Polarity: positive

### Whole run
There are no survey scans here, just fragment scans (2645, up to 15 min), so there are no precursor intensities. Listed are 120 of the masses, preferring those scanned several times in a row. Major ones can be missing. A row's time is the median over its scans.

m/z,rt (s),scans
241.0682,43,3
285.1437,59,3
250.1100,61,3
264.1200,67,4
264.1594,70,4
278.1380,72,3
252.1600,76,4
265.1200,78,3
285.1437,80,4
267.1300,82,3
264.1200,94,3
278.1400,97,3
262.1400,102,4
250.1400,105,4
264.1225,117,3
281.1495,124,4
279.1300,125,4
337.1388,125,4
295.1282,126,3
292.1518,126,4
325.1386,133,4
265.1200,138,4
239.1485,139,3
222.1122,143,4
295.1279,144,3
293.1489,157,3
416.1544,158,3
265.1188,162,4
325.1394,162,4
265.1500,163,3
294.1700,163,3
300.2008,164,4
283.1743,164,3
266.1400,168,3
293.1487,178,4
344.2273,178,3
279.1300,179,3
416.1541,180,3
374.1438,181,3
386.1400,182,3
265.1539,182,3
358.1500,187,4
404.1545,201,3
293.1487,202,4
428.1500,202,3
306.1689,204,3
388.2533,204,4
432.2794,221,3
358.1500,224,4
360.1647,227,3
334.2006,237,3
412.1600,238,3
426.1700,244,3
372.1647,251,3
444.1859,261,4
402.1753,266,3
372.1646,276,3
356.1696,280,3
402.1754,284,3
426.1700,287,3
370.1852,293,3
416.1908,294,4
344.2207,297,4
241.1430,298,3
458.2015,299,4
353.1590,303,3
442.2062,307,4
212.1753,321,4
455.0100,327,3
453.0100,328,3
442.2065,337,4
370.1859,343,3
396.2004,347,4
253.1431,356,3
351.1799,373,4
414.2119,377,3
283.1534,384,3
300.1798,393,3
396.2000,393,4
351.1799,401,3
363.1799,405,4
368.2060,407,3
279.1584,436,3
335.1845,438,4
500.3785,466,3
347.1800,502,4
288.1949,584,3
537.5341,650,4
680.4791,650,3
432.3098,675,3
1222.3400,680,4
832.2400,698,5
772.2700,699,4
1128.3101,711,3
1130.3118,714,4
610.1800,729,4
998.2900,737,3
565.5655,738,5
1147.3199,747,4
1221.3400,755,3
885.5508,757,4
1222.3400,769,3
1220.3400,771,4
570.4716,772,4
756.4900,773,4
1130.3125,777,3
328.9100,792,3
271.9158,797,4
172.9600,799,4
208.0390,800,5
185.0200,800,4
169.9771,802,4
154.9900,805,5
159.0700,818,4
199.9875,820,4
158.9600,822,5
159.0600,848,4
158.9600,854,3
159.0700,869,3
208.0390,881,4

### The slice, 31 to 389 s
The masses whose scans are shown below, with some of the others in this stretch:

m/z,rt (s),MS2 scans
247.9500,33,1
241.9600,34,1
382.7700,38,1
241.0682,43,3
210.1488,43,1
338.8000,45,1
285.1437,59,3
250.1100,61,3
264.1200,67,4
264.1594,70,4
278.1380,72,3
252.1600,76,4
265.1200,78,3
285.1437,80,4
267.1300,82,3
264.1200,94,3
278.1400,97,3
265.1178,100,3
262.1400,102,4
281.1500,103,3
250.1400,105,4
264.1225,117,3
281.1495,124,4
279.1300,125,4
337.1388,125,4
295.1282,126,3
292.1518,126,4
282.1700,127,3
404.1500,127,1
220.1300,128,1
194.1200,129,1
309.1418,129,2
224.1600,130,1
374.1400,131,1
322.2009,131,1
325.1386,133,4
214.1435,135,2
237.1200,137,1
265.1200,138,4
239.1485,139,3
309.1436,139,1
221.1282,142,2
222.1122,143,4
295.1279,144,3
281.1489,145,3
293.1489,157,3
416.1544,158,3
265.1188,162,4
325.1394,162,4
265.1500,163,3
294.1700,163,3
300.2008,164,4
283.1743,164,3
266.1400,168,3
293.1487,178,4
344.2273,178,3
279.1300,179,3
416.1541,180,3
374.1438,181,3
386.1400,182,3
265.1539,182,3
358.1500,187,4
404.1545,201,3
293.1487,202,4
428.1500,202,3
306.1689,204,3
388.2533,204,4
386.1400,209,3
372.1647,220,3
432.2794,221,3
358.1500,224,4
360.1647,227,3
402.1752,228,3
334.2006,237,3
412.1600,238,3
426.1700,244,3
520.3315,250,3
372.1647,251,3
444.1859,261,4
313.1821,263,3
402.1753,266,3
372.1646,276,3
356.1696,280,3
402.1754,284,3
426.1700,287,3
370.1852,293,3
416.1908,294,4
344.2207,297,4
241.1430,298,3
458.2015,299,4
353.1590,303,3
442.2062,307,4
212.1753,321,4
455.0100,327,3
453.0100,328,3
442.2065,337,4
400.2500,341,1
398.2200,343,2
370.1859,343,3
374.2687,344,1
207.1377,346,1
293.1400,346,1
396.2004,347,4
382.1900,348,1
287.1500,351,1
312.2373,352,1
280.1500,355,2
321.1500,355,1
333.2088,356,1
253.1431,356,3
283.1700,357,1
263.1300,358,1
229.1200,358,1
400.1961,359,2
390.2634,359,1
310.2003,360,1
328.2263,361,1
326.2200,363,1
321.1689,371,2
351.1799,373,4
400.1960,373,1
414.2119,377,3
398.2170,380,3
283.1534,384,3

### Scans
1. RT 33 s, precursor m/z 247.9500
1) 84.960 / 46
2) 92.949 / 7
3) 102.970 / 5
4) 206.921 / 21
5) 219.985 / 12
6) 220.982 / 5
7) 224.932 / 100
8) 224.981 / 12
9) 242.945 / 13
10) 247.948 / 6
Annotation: Likely inorganic or metal-containing ion.

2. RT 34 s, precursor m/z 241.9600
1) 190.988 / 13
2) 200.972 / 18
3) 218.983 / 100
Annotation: Likely inorganic or metal-containing ion.

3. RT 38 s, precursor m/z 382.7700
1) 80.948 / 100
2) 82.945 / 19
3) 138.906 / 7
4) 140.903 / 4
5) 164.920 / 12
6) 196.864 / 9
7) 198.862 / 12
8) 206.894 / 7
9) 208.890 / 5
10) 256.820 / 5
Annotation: Likely inorganic or metal-containing ion.

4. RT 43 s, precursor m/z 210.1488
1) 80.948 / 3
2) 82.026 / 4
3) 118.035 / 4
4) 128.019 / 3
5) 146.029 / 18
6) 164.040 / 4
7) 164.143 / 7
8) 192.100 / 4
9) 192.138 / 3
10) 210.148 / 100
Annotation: Likely formula C12H19NO2 ([M+H]+, ion C12H20NO2+).

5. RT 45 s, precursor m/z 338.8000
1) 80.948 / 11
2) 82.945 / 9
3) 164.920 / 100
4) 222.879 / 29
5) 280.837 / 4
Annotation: Likely inorganic or metal-containing ion.

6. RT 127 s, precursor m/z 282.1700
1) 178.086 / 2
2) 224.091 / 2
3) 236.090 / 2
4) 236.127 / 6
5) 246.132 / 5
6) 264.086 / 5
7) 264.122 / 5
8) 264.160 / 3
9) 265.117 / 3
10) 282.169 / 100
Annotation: Likely formula C15H23NO4 ([M+H]+, ion C15H24NO4+).
Peak assignments:
- m/z 178.086 C10H12NO2+
- m/z 224.091 C11H14NO4+ loss of C4H10
- m/z 236.127 C13H18NO3+ loss of C2H6O
- m/z 264.160 C15H22NO3+ loss of H2O
- m/z 282.169 precursor

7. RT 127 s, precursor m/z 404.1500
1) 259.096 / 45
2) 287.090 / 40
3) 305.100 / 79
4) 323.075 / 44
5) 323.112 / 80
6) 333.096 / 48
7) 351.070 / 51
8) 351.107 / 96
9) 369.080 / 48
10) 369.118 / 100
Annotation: Likely metal adduct ion.

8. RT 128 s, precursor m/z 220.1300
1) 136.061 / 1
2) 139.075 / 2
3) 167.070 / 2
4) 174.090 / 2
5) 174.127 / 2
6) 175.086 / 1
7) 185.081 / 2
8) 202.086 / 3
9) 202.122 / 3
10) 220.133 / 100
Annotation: Likely formula C13H17NO2 ([M+H]+, ion C13H18NO2+).
Peak assignments:
- m/z 139.075 C8H11O2+ loss of C5H7N
- m/z 174.090 C11H12NO+ loss of C2H6O
- m/z 174.127 C12H16N+ loss of CH2O2
- m/z 202.122 C13H16NO+ loss of H2O
- m/z 220.133 precursor

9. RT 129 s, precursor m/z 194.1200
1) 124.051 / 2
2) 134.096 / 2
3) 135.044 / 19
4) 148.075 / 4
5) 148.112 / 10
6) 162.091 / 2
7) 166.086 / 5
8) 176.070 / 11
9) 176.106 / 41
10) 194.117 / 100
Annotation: Likely formula C11H15NO2 ([M+H]+, ion C11H16NO2+).
Peak assignments:
- m/z 134.096 C9H12N+ loss of C2H4O2
- m/z 135.044 C8H7O2+ loss of C3H9N
- m/z 148.075 C9H10NO+ loss of C2H6O
- m/z 148.112 C10H14N+ loss of CH2O2
- m/z 162.091 C10H12NO+ loss of CH4O
- m/z 166.086 C9H12NO2+ loss of C2H4
- m/z 176.106 C11H14NO+ loss of H2O
- m/z 194.117 precursor

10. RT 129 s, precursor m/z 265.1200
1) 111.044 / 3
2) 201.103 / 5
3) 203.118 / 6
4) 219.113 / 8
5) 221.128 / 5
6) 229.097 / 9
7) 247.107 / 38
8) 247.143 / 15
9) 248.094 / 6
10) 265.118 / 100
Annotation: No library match. No formula scored well. Precursor loses NH3 to 248.094, CH2O2 to 219.113, CH2O2 + H2O to 201.103. Small ions: 111.044 C6H7O2+.

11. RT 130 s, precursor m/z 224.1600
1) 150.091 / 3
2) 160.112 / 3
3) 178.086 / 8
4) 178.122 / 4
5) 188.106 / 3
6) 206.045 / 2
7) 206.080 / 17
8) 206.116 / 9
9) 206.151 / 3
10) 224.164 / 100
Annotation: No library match. No formula scored well.

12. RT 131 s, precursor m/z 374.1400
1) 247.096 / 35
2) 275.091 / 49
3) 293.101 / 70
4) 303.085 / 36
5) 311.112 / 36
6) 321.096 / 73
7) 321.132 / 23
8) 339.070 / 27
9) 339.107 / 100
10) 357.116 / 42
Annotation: Reads as calcium adduct ion (CaC16H29NO4Cl+).

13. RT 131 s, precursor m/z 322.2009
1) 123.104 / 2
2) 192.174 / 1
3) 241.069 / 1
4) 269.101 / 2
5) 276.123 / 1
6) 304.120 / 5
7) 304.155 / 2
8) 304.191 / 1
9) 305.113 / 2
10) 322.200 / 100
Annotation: Tentative composition C18H28NO4+.

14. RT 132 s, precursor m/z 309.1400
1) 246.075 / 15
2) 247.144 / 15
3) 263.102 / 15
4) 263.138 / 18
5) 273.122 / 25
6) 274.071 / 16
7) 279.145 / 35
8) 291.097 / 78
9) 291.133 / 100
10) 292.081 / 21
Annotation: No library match. No formula scored well.

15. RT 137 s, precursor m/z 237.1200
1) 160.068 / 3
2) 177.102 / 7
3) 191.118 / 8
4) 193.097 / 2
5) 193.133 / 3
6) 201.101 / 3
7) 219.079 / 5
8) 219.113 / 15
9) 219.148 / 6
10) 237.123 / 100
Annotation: Ion formula C12H17N2O3+; adduct and structure open.
Peak assignments:
- m/z 177.102 C10H13N2O+ loss of C2H4O2
- m/z 191.118 C11H15N2O+ loss of CH2O2
- m/z 193.097 C10H13N2O2+ loss of C2H4O
- m/z 193.133 C11H17N2O+ loss of CO2
- m/z 201.101 C12H13N2O+ loss of 2 H2O
- m/z 219.113 C12H15N2O2+ loss of H2O
- m/z 237.123 precursor

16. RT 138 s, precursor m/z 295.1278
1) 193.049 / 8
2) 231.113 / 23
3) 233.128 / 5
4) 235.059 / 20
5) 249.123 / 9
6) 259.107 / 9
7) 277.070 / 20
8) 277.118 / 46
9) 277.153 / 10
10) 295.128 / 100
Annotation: Ion formula C14H19N2O5+; adduct and structure open.
Peak assignments:
- m/z 193.049 C10H9O4+
- m/z 231.113 C13H15N2O2+ loss of CH2O2 + H2O
- m/z 233.128 C13H17N2O2+ loss of CH2O3
- m/z 235.059 C12H11O5+ loss of C2H8N2
- m/z 249.123 C13H17N2O3+ loss of CH2O2
- m/z 259.107 C14H15N2O3+ loss of 2 H2O
- m/z 277.118 C14H17N2O4+ loss of H2O
- m/z 295.128 precursor

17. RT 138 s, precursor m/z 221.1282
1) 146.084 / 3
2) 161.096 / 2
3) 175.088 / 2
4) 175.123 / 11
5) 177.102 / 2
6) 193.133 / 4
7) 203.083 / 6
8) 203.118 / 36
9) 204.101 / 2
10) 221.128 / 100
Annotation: Ion formula C12H17N2O2+; adduct and structure open.
Peak assignments:
- m/z 161.096 C11H13O+ loss of CH4N2O
- m/z 175.123 C11H15N2+ loss of CH2O2
- m/z 177.102 C10H13N2O+ loss of C2H4O
- m/z 193.133 C11H17N2O+ loss of CO
- m/z 203.118 C12H15N2O+ loss of H2O
- m/z 204.101 C12H14NO2+ loss of NH3
- m/z 221.128 precursor

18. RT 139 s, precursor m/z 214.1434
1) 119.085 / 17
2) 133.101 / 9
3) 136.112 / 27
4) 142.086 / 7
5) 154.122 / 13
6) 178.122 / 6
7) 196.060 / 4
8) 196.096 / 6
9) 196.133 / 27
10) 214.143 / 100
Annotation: Ion formula C11H20NO3+; adduct and structure open.
Peak assignments:
- m/z 119.085 C9H11+
- m/z 136.112 C9H14N+ loss of C2H6O3
- m/z 142.086 C7H12NO2+ loss of C4H8O
- m/z 154.122 C9H16NO+ loss of C2H4O2
- m/z 178.122 C11H16NO+ loss of 2 H2O
- m/z 196.133 C11H18NO2+ loss of H2O
- m/z 214.143 precursor

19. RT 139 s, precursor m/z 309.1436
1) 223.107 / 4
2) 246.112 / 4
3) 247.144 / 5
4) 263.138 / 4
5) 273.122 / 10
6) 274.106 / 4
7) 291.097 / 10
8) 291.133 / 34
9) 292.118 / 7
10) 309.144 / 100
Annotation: Ion formula C15H21N2O5+; adduct and structure open.
Peak assignments:
- m/z 223.107 C11H15N2O3+ loss of C4H6O2
- m/z 246.112 C14H16NO3+ loss of CH5NO2
- m/z 247.144 C14H19N2O2+ loss of CH2O3
- m/z 263.138 C14H19N2O3+ loss of CH2O2
- m/z 273.122 C15H17N2O3+ loss of 2 H2O
- m/z 274.106 C15H16NO4+ loss of H2O + NH3
- m/z 291.133 C15H19N2O4+ loss of H2O
- m/z 292.118 C15H18NO5+ loss of NH3
- m/z 309.144 precursor

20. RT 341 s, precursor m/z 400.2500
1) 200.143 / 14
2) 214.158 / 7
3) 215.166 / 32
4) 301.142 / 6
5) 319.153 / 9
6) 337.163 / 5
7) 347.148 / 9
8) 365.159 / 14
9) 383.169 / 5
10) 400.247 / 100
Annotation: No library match. No formula scored well.

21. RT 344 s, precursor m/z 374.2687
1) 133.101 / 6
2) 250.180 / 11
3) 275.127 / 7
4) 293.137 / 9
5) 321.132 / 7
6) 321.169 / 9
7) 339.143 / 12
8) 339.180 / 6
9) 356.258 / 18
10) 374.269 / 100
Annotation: Likely formula C23H35NO3 ([M+H]+, ion C23H36NO3+).
Peak assignments:
- m/z 250.180 C15H24NO2+
- m/z 356.258 C23H34NO2+ loss of H2O
- m/z 374.269 precursor

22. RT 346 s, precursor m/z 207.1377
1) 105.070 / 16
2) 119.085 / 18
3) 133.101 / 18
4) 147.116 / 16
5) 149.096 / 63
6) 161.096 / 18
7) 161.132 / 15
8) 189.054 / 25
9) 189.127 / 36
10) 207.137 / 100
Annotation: Likely formula C13H18O2 ([M+H]+, ion C13H19O2+).
Peak assignments:
- m/z 105.070 C8H9+
- m/z 119.085 C9H11+ loss of C4H8O2
- m/z 147.116 C11H15+ loss of C2H4O2
- m/z 149.096 C10H13O+ loss of C3H6O
- m/z 161.096 C11H13O+ loss of C2H6O
- m/z 161.132 C12H17+ loss of CH2O2
- m/z 189.127 C13H17O+ loss of H2O
- m/z 207.137 precursor
Possible structures for C13H18O2 [M+H]+ (probability):
- 7% 4-Oxo-b-ionone, CC(=O)C=CC1=C(C)C(=O)CCC1(C)C
- 6% CC1=CCC2(O1)C(C)=CC(=O)CC2(C)C
- 5% 3,5,5-trimethyl-4-[(E)-3-oxobut-1-enyl]cyclohex-3-en-1-one, CC(=O)C=CC1=C(C)CC(=O)CC1(C)C
- 82% other

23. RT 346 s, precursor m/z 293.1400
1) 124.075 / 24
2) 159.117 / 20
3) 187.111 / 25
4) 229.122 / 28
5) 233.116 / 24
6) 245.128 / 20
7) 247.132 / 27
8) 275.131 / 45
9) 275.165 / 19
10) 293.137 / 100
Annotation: Reads as calcium adduct ion (CaC13H26O3Na+).

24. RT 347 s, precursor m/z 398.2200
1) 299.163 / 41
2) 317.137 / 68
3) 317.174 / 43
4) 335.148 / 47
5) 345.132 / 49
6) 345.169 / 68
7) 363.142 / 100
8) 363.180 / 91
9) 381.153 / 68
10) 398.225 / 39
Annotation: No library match. No formula scored well.

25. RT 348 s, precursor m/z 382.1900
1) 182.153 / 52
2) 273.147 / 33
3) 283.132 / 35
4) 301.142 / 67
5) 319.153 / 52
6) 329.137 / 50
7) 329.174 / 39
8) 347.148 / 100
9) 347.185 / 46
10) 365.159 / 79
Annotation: Likely metal adduct ion.

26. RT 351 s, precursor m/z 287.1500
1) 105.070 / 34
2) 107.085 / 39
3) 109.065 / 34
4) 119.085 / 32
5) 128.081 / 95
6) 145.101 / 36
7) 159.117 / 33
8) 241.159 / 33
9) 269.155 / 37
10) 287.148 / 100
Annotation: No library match. No formula scored well. Small ions: 159.117 C12H15+, 128.081 C5H10N3O+, 119.085 C9H11+, 109.065 C7H9O+, 107.085 C8H11+, 105.070 C8H9+.

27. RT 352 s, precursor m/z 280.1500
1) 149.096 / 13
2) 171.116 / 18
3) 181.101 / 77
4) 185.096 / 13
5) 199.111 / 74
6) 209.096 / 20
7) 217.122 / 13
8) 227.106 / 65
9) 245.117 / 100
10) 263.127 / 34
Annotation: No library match. No formula scored well.

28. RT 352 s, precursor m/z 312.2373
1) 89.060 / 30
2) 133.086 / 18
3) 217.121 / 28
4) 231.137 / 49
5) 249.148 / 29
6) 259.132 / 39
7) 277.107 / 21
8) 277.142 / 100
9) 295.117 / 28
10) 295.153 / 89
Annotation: Likely formula C14H30O6 ([M+NH4]+, ion C14H34NO6+). Much of the strong signal is not assigned to this ion.

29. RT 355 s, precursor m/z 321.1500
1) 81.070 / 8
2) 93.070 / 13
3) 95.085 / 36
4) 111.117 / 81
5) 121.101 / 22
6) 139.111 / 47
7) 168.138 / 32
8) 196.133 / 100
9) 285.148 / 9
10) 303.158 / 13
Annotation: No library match. No formula scored well. Small ions: 139.111 C9H15O+, 111.117 C8H15+, 95.085 C7H11+, 93.070 C7H9+, 81.070 C6H9+.

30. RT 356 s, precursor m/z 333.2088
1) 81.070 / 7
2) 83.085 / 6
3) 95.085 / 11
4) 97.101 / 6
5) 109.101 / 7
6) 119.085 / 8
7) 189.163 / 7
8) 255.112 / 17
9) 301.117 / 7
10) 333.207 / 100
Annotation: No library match. No formula scored well. Small ions: 119.085 C9H11+, 109.101 C8H13+, 97.101 C7H13+, 95.085 C7H11+, 83.085 C6H11+, 81.070 C6H9+.

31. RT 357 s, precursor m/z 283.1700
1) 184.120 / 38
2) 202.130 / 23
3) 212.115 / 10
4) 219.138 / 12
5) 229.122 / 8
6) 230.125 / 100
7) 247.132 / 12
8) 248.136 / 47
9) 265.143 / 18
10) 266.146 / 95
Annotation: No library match. No formula scored well.

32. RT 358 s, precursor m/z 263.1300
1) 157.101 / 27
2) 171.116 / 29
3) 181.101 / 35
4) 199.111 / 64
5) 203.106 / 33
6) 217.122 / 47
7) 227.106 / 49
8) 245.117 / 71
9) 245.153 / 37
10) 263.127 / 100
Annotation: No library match. No formula scored well. Small ions: 171.116 C13H15+, 157.101 C12H13+.

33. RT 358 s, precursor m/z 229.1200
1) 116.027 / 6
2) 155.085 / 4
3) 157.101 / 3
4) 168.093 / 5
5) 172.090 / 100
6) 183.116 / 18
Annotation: Tentative composition C13H18NaO2+. This ion alone may not settle the call.

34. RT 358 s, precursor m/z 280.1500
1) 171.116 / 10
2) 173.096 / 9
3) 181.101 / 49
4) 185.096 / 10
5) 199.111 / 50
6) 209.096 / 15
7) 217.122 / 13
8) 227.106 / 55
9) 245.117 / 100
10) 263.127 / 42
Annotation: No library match. No formula scored well.

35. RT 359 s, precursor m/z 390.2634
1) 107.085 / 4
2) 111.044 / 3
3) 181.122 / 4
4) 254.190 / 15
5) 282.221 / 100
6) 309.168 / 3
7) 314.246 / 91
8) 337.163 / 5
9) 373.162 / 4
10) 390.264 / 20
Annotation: Likely formula C23H35NO4 ([M+H]+, ion C23H36NO4+).
Peak assignments:
- m/z 181.122 C11H17O2+
- m/z 254.190 C18H24N+
- m/z 282.221 C20H28N+
- m/z 314.246 C21H32NO+ loss of C2H4O3
- m/z 390.264 precursor

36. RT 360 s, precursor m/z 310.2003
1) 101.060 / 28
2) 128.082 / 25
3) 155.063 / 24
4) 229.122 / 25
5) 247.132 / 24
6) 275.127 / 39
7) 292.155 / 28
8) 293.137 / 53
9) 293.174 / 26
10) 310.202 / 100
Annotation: Tentative composition C17H28NO4+.

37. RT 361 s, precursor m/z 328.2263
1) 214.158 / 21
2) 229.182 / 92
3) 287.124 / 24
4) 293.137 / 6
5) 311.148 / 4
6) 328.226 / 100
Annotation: Tentative composition C21H30NO2+.
Peak assignments:
- m/z 214.158 C15H20N+
- m/z 229.182 C16H23N+•
- m/z 328.226 precursor

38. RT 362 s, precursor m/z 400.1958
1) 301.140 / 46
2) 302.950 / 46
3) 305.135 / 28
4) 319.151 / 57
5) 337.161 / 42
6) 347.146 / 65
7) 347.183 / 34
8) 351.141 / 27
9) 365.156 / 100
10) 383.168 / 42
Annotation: Ion formula C19H30NO8+; adduct and structure open. A better scan would help confirm this.

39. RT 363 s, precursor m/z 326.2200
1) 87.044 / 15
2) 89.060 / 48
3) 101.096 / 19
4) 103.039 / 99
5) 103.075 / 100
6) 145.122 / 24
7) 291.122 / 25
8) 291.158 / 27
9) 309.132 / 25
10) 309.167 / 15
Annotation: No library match. No formula scored well. Small ions: 145.122 C8H17O2+, 103.075 C5H11O2+, 103.039 C4H7O3+, 101.096 C6H13O+, 89.060 C4H9O2+, 87.044 C4H7O2+.

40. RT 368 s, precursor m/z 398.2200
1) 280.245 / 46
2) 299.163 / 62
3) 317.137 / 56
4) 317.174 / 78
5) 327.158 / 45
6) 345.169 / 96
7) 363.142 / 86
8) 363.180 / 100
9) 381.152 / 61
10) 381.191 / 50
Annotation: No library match. No formula scored well.

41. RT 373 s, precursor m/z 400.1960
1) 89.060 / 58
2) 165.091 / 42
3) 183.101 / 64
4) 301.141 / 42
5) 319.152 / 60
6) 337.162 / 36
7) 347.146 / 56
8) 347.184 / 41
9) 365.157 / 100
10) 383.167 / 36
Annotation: Ion formula C19H30NO8+; adduct and structure open.
Peak assignments:
- m/z 89.060 C4H9O2+
- m/z 165.091 C10H13O2+
- m/z 183.101 C10H15O3+

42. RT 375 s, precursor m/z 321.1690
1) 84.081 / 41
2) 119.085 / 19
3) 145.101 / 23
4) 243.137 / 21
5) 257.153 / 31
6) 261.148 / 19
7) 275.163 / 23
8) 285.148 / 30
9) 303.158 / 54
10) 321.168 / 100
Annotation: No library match. No formula scored well. Precursor loses H2O to 303.158, 2 H2O to 285.148, CH2O2 to 275.163, CH2O2 + H2O to 257.153. Small ions: 119.085 C9H11+, 84.081 C5H10N+.

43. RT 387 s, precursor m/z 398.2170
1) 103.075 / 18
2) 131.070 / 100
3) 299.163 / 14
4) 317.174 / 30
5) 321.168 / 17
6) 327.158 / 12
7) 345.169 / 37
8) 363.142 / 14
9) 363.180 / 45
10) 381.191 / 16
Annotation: Likely formula C20H28O7 ([M+NH4]+, ion C20H32NO7+). A better scan would help confirm this.
Peak assignments:
- m/z 103.075 C5H11O2+
- m/z 131.070 C6H11O3+
- m/z 299.163 C19H23O3+
- m/z 317.174 C19H25O4+
- m/z 321.168 C18H25O5+ loss of C2H7NO2
- m/z 327.158 C20H23O4+
- m/z 345.169 C20H25O5+ loss of 2 H2O + NH3
- m/z 363.180 C20H27O6+ loss of H2O + NH3
- m/z 381.191 C20H29O7+ loss of NH3

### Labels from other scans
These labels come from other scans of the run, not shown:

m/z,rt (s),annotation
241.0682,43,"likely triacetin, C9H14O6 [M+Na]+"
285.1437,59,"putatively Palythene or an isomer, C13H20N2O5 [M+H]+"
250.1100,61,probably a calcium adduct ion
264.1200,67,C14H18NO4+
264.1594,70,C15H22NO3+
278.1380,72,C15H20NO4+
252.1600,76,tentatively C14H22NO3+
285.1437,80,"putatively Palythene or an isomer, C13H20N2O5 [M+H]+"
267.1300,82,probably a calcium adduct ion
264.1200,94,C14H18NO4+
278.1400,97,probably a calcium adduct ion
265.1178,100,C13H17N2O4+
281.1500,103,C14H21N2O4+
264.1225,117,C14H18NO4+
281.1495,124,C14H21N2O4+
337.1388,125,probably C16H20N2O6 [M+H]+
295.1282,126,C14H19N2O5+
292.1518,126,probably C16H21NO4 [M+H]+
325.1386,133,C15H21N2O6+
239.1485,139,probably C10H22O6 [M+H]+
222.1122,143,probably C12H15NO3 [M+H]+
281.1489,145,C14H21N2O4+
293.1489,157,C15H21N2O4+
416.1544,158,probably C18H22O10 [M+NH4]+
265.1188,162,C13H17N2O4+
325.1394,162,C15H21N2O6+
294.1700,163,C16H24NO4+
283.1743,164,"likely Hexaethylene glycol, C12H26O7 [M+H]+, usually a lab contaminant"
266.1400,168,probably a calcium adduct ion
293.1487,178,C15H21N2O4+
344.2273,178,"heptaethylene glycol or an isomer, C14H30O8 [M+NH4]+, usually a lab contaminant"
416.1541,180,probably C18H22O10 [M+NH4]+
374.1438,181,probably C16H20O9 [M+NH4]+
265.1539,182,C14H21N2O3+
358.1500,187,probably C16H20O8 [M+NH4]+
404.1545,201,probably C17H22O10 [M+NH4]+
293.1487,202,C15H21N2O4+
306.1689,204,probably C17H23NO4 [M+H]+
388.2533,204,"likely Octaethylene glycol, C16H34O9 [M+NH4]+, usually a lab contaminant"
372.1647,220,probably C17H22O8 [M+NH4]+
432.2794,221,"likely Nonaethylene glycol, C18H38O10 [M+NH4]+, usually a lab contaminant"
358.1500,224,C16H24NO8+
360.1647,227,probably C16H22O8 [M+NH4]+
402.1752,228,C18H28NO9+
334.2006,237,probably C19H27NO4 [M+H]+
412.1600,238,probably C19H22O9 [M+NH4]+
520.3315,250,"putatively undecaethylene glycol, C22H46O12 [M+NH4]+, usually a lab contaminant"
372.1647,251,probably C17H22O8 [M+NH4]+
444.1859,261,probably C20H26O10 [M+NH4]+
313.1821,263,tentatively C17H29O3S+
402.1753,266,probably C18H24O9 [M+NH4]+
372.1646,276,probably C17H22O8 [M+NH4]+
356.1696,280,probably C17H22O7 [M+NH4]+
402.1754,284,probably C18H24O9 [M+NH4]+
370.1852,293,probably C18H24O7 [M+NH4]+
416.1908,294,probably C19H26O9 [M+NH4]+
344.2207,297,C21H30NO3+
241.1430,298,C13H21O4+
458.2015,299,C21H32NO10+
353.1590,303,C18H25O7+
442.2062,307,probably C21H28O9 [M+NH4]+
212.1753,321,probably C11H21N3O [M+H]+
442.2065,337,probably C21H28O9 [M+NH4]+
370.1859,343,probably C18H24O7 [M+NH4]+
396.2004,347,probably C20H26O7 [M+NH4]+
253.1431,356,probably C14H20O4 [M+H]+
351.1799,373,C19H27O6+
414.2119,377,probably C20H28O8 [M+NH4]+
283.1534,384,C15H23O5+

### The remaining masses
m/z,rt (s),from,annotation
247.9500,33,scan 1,probably an inorganic or metal-containing ion
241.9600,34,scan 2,probably an inorganic or metal-containing ion
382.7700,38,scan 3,probably an inorganic or metal-containing ion
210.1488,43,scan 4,probably C12H19NO2 [M+H]+
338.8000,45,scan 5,probably an inorganic or metal-containing ion
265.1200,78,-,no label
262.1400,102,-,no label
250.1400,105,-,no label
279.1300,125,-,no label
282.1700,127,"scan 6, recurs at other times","probably C15H23NO4 [M+H]+ (perhaps background, or a peak's tail)"
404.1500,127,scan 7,probably a metal adduct ion
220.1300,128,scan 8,probably C13H17NO2 [M+H]+
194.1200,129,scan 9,probably C11H15NO2 [M+H]+
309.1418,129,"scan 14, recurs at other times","no label (perhaps background, or a peak's tail)"
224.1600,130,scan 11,no label
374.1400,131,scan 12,probably a calcium adduct ion
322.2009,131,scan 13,tentatively C18H28NO4+
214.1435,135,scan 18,C11H20NO3+
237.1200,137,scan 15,C12H17N2O3+
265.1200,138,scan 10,no label
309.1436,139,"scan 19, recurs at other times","C15H21N2O5+ (perhaps background, or a peak's tail)"
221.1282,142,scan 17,C12H17N2O2+
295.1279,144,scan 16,C14H19N2O5+
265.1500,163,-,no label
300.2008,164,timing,"probably [M+NH4]+ of the molecule that gives 283.1743 (likely Hexaethylene glycol), usually a lab contaminant"
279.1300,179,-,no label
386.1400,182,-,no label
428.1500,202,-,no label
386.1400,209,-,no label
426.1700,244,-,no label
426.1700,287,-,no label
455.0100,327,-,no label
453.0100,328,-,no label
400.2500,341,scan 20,no label
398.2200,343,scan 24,no label
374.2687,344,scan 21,probably C23H35NO3 [M+H]+
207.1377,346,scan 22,probably C13H18O2 [M+H]+
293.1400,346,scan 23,probably a calcium adduct ion
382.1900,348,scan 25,probably a metal adduct ion
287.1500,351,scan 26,no label
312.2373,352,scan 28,probably C14H30O6 [M+NH4]+ (the spectrum may be mixed)
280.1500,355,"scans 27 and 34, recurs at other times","no label (perhaps background, or a peak's tail)"
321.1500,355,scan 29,no label
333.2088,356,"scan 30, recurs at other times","no label (perhaps background, or a peak's tail)"
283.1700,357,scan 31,no label
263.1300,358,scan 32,no label
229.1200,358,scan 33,tentatively C13H18NaO2+
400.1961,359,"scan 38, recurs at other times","probably C19H30NO8+ (perhaps background, or a peak's tail)"
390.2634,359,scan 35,probably C23H35NO4 [M+H]+
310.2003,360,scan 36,tentatively C17H28NO4+
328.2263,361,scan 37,tentatively C21H30NO2+
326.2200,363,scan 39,no label
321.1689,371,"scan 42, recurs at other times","no label (perhaps background, or a peak's tail)"
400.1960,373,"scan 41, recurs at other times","C19H30NO8+ (perhaps background, or a peak's tail)"
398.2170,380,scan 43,probably C20H28O7 [M+NH4]+

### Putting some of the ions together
- At 164 s, 2 masses probably come from one molecule, likely Hexaethylene glycol (C12H26O7), usually a lab contaminant: 283.1743 [M+H]+ and 300.2008 [M+NH4]+.